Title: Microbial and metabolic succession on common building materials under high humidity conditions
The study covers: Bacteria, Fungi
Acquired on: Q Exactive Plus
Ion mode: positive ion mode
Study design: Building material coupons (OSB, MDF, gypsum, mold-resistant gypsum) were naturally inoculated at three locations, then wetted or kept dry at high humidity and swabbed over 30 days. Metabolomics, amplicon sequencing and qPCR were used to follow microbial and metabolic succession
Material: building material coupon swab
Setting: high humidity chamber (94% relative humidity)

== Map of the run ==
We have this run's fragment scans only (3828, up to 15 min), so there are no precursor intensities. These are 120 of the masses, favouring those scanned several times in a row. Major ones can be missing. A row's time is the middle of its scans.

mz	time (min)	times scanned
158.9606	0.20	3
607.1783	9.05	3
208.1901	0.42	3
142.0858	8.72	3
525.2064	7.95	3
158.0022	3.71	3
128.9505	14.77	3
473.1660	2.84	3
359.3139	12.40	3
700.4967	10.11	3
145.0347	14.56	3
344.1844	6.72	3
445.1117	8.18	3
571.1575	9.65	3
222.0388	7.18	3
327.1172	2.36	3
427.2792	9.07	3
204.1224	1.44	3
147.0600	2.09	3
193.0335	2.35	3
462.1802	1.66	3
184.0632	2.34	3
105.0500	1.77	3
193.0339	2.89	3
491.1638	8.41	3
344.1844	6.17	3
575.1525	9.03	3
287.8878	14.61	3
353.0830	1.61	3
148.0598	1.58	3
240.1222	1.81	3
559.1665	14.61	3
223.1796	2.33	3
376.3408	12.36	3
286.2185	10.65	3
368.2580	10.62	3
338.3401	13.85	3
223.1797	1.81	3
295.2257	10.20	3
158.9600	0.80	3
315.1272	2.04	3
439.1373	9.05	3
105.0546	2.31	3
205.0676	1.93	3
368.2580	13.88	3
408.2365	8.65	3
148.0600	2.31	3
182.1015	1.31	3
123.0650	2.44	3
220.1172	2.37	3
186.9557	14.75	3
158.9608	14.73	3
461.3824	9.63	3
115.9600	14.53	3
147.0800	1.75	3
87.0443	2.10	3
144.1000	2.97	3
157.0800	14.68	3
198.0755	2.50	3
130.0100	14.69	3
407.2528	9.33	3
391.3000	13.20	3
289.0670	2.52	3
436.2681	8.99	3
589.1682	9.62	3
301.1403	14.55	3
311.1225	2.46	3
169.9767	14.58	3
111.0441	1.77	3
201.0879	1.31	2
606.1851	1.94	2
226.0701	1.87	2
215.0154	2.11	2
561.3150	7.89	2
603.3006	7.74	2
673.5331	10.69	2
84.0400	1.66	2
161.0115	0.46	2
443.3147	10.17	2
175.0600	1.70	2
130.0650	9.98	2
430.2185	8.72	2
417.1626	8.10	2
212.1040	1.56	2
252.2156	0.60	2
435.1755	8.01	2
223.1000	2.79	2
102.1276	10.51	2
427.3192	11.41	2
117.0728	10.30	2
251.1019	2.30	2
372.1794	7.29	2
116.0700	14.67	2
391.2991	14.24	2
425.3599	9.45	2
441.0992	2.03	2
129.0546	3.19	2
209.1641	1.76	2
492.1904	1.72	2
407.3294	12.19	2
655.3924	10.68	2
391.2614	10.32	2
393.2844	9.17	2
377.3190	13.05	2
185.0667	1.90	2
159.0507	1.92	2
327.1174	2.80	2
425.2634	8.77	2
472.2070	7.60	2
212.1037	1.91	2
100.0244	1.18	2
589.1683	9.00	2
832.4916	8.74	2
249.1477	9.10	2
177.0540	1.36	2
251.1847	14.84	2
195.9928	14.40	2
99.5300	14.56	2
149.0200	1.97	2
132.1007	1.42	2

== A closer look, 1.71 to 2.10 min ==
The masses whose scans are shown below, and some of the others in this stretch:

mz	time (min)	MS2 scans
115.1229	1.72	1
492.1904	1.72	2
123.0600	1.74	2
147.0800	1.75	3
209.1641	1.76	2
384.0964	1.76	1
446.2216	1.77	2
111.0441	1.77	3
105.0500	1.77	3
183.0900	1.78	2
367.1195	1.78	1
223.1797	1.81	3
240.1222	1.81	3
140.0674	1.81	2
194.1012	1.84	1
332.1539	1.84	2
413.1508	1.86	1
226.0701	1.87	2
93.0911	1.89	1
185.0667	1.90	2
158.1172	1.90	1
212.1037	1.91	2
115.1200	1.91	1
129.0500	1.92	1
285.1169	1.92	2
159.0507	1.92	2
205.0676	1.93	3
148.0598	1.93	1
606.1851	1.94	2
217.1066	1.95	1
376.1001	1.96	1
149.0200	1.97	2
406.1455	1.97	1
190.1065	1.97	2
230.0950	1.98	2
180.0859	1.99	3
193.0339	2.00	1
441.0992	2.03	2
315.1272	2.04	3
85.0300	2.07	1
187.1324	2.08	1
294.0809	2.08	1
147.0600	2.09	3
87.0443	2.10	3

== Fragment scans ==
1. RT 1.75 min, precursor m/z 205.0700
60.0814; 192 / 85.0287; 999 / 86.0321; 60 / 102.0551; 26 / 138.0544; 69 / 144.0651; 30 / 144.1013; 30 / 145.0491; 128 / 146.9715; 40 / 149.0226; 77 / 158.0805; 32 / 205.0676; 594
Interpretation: Mass differences fit C2H4O2 to 145.0491. By mass alone: 85.0287 C4H5O2+. Formula: undetermined. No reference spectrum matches.

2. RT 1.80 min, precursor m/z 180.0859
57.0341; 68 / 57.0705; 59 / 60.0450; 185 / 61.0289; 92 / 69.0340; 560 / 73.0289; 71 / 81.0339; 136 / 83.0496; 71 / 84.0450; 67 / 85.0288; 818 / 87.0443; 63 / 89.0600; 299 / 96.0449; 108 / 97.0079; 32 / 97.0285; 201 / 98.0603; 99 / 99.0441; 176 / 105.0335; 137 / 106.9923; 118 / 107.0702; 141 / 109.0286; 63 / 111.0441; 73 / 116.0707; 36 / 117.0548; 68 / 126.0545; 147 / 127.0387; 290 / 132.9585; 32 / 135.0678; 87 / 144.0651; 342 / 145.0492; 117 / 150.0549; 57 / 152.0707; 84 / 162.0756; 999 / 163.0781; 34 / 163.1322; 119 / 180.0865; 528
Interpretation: Ion C6H14NO5+, likely [M+H]+ of C6H13NO5; structure open.
Possible structures for C6H13NO5 [M+H]+ (probability):
2-amino-6-(hydroxymethyl)oxane-3,4,5-triol, NC1OC(CO)C(O)C(O)C1O: 0.21
3-amino-3-deoxy-glucopyranose, NC1C(O)C(O)OC(CO)C1O: 0.13
5-aminooxy-2-(hydroxymethyl)oxane-3,4-diol, NOC1COC(CO)C(O)C1O: 0.04
4-aminooxy-6-(hydroxymethyl)oxane-2,5-diol, NOC1CC(O)OC(CO)C1O: 0.04
Glucosamine, NC1C(O)OC(CO)C(O)C1O: 0.04
none of these: 0.54

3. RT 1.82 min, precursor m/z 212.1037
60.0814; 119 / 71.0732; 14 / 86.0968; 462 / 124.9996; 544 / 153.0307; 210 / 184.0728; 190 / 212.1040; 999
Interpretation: Mass differences fit C2H4 to 184.0728, C3H9N to 153.0307. [M]+ of C7H19NO4P, probably 2-[ethoxy(hydroxy)phosphoryl]oxyethyl-trimethylazanium, CCOP(=O)(O)OCC[N+](C)(C)C.
Possible structures for C7H19NO4P [M]+ (probability):
2-[ethoxy(hydroxy)phosphoryl]oxyethyl-trimethylazanium, CCOP(=O)(O)OCC[N+](C)(C)C: 0.79
none of these: 0.21

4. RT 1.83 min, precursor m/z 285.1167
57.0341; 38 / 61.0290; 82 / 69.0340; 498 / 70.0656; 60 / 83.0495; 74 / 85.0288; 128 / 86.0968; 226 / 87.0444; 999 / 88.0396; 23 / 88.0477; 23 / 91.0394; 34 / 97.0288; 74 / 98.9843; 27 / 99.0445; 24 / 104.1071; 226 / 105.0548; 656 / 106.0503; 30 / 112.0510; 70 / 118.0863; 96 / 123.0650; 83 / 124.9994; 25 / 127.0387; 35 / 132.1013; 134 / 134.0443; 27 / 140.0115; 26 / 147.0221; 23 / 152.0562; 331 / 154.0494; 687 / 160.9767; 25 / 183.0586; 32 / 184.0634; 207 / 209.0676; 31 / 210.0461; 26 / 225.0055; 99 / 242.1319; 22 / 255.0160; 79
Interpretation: Mass differences fit C6H12O6 to 105.0548. By mass alone: 105.0548 C4H9O3+, 104.1071 C5H14NO+, 87.0444 C4H7O2+, 85.0288 C4H5O2+, 69.0340 C4H5O+. Formula: undetermined. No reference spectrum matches.

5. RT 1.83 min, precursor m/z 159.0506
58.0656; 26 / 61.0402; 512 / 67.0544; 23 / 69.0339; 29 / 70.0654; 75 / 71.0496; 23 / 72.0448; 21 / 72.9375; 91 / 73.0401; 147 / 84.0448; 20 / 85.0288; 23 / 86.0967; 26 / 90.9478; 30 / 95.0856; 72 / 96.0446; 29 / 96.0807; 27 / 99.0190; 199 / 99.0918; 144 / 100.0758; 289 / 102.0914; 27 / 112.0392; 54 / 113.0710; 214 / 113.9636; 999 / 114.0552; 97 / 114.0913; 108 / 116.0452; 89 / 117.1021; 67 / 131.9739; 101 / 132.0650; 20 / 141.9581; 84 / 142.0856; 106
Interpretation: Ion C4H7N4O3+, likely [M+H]+ of C4H6N4O3; structure open.

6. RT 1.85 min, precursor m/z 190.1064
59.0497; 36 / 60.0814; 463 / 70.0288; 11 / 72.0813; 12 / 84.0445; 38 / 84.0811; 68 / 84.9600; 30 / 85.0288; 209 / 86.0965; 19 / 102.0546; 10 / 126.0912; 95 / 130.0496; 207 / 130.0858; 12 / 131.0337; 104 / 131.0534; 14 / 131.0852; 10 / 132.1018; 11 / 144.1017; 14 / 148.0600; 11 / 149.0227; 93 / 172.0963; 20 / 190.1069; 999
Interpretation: The ion is C8H16NO4+.

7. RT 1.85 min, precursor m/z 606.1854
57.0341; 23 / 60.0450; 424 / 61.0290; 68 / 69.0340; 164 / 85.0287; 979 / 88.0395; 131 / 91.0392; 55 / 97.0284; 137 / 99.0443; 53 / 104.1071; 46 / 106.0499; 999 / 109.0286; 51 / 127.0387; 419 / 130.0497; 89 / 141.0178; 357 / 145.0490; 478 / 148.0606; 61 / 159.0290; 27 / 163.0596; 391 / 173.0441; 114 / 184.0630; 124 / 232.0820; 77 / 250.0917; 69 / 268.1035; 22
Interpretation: The ion is C21H36NO19+.

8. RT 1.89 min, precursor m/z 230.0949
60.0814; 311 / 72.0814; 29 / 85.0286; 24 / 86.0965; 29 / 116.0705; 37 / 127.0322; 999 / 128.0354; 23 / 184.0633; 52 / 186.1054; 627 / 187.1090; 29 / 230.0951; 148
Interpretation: The ion is C9H16N3O2S+. Class: Carboxylic acids and derivatives.

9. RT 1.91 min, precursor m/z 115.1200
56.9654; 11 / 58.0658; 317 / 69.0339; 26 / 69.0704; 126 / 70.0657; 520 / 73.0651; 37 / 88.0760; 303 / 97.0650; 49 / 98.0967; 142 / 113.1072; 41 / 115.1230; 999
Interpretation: The ion is C6H15N2+.

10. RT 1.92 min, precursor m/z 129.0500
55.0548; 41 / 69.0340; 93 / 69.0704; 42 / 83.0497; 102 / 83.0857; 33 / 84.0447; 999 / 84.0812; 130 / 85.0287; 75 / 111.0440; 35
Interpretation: Formula: undetermined. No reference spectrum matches.

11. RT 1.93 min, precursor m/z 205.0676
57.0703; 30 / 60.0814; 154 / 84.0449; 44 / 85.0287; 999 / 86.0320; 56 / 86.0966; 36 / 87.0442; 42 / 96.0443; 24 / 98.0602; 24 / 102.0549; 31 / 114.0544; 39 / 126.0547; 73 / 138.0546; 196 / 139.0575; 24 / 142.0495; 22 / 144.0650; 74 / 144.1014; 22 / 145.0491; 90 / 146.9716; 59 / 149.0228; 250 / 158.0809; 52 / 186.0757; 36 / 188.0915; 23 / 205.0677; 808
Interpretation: Likely Mannitol, OCC(O)C(O)C(O)C(O)CO or a close isomer (C6H14O6, [M+Na]+).

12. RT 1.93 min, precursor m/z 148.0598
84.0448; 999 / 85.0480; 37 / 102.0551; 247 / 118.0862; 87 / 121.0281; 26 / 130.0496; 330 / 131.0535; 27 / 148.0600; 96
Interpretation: Losses: H2O (water) to 130.0496. [M+H]+ of glutamic acid (C5H9NO4); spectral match. NC(CCC(=O)O)C(=O)O. Compound class: Organic acids and derivatives / Carboxylic acids and derivatives.

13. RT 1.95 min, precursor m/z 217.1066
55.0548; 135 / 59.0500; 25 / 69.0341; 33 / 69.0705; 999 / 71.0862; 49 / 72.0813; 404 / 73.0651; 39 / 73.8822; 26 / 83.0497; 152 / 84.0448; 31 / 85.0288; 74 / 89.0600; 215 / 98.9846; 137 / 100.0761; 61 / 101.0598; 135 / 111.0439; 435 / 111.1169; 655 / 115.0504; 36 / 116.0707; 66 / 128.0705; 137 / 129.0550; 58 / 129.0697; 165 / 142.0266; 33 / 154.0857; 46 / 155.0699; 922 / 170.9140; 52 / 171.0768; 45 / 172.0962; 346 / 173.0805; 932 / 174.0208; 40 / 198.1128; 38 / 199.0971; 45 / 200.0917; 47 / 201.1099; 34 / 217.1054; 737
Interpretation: Mass differences fit C6H10O5 to 55.0548. Fragments: 173.0805 C8H13O4+, 155.0699 C8H11O3+, 69.0705 C5H9+. Best ion formula, uncertain: C10H17O5+.
Possible structures (probability):
Lactone G (AA-DEG), O=C1CCCCC(=O)OCCOCCO1 as [M+H]+: 0.20
bis(2-hydroxyethyl) hexanedioate, O=C(CCCCC(=O)OCCO)OCCO as [M+H-H2O]+: 0.08
none of these: 0.72

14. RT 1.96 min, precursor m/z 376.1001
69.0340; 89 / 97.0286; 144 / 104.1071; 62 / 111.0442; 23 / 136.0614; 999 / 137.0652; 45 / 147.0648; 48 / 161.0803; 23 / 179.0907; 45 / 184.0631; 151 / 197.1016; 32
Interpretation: Best ion formula, uncertain: C12H19N5O7P+.
Possible structures for C12H18N5O7P [M+H]+ (probability):
CCOP(=O)(O)OCC1OC(n2cnc3c(N)ncnc32)C(O)C1O: 0.12
none of these: 0.88

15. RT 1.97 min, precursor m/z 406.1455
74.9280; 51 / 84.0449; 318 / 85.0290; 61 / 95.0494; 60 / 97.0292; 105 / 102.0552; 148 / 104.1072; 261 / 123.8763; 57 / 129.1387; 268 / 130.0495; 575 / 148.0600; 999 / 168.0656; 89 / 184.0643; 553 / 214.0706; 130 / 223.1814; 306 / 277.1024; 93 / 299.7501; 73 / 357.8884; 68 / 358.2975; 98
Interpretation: By mass alone: 130.0495 C5H8NO3+, 129.1387 C7H17N2+, 104.1072 C5H14NO+, 102.0552 C4H8NO2+, 84.0449 C4H6NO+. Formula candidates: C16H28N3O5S2+ 0.08. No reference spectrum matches.

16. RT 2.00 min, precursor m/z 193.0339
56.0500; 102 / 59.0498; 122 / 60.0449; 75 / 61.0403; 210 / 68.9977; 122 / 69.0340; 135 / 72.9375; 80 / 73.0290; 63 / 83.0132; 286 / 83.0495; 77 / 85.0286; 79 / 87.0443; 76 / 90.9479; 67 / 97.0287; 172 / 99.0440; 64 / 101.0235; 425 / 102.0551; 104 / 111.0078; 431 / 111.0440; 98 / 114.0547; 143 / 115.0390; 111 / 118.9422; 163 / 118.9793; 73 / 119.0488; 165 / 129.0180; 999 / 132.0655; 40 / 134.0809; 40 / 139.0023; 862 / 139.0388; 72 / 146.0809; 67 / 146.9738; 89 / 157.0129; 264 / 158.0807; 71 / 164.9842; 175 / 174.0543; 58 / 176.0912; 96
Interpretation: Ion C6H9O7+, likely [M+H]+ of C6H8O7; structure open.
Possible structures for C6H8O7 [M+H]+ (probability):
Citric acid, O=C(O)CC(O)(CC(=O)O)C(=O)O: 0.42
2,3,4,5-tetrahydroxy-6-oxohex-2-enoic acid, O=CC(O)C(O)C(O)=C(O)C(=O)O: 0.17
2-[(3R)-3,5,5-trihydroxy-2-oxooxolan-3-yl]acetic acid, O=C(O)CC1(O)CC(O)(O)OC1=O: 0.05
3,5,6-trihydroxy-4-oxooxane-2-carboxylic acid, O=C1C(O)C(O)OC(C(=O)O)C1O: 0.05
none of these: 0.31

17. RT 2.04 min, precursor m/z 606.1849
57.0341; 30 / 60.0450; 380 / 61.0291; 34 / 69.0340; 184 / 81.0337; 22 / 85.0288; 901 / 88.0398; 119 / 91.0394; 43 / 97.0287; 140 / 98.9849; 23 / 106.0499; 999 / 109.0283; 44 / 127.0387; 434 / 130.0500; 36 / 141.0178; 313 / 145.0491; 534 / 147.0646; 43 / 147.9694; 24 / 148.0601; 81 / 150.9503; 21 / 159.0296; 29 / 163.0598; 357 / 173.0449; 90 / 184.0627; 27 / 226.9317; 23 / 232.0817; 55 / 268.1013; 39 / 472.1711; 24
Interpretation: The ion is C21H36NO19+.

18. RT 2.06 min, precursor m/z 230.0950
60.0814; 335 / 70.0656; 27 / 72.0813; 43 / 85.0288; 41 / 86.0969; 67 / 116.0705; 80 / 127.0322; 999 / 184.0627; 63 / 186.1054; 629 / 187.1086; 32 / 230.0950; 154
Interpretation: Fragments: 186.1054 C8H16N3S+, 127.0322 C5H7N2S+. The ion is C9H16N3O2S+. Class: Carboxylic acids and derivatives.

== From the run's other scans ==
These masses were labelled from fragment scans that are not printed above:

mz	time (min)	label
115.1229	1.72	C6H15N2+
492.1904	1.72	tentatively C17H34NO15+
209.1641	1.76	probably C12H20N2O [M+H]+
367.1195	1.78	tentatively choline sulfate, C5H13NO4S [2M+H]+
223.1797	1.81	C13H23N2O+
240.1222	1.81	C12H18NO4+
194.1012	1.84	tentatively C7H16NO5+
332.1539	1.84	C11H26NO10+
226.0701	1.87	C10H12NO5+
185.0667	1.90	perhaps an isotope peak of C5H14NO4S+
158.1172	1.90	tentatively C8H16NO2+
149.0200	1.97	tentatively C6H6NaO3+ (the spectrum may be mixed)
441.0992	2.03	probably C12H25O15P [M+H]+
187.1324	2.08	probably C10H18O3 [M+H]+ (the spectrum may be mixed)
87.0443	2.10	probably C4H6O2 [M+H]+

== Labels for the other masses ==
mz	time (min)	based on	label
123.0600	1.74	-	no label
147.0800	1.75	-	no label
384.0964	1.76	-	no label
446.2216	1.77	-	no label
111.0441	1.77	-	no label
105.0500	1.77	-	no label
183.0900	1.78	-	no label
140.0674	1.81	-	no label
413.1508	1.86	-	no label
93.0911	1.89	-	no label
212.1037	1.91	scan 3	likely 2-[ethoxy(hydroxy)phosphoryl]oxyethyl-trimethylazanium, C7H19NO4P [M]+
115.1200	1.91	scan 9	C6H15N2+
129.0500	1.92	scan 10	no label
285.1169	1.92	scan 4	no label
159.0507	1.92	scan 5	probably C4H6N4O3 [M+H]+
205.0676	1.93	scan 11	likely Mannitol or an isomer, C6H14O6 [M+Na]+
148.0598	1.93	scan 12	putatively glutamic acid, C5H9NO4 [M+H]+
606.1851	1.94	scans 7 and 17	C21H36NO19+
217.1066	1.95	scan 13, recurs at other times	tentatively C10H17O5+ (perhaps background, or a peak's tail)
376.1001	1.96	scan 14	tentatively C12H19N5O7P+
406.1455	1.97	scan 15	no label
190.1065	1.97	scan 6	C8H16NO4+
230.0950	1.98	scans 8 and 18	C9H16N3O2S+
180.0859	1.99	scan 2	probably C6H13NO5 [M+H]+
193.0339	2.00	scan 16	probably C6H8O7 [M+H]+
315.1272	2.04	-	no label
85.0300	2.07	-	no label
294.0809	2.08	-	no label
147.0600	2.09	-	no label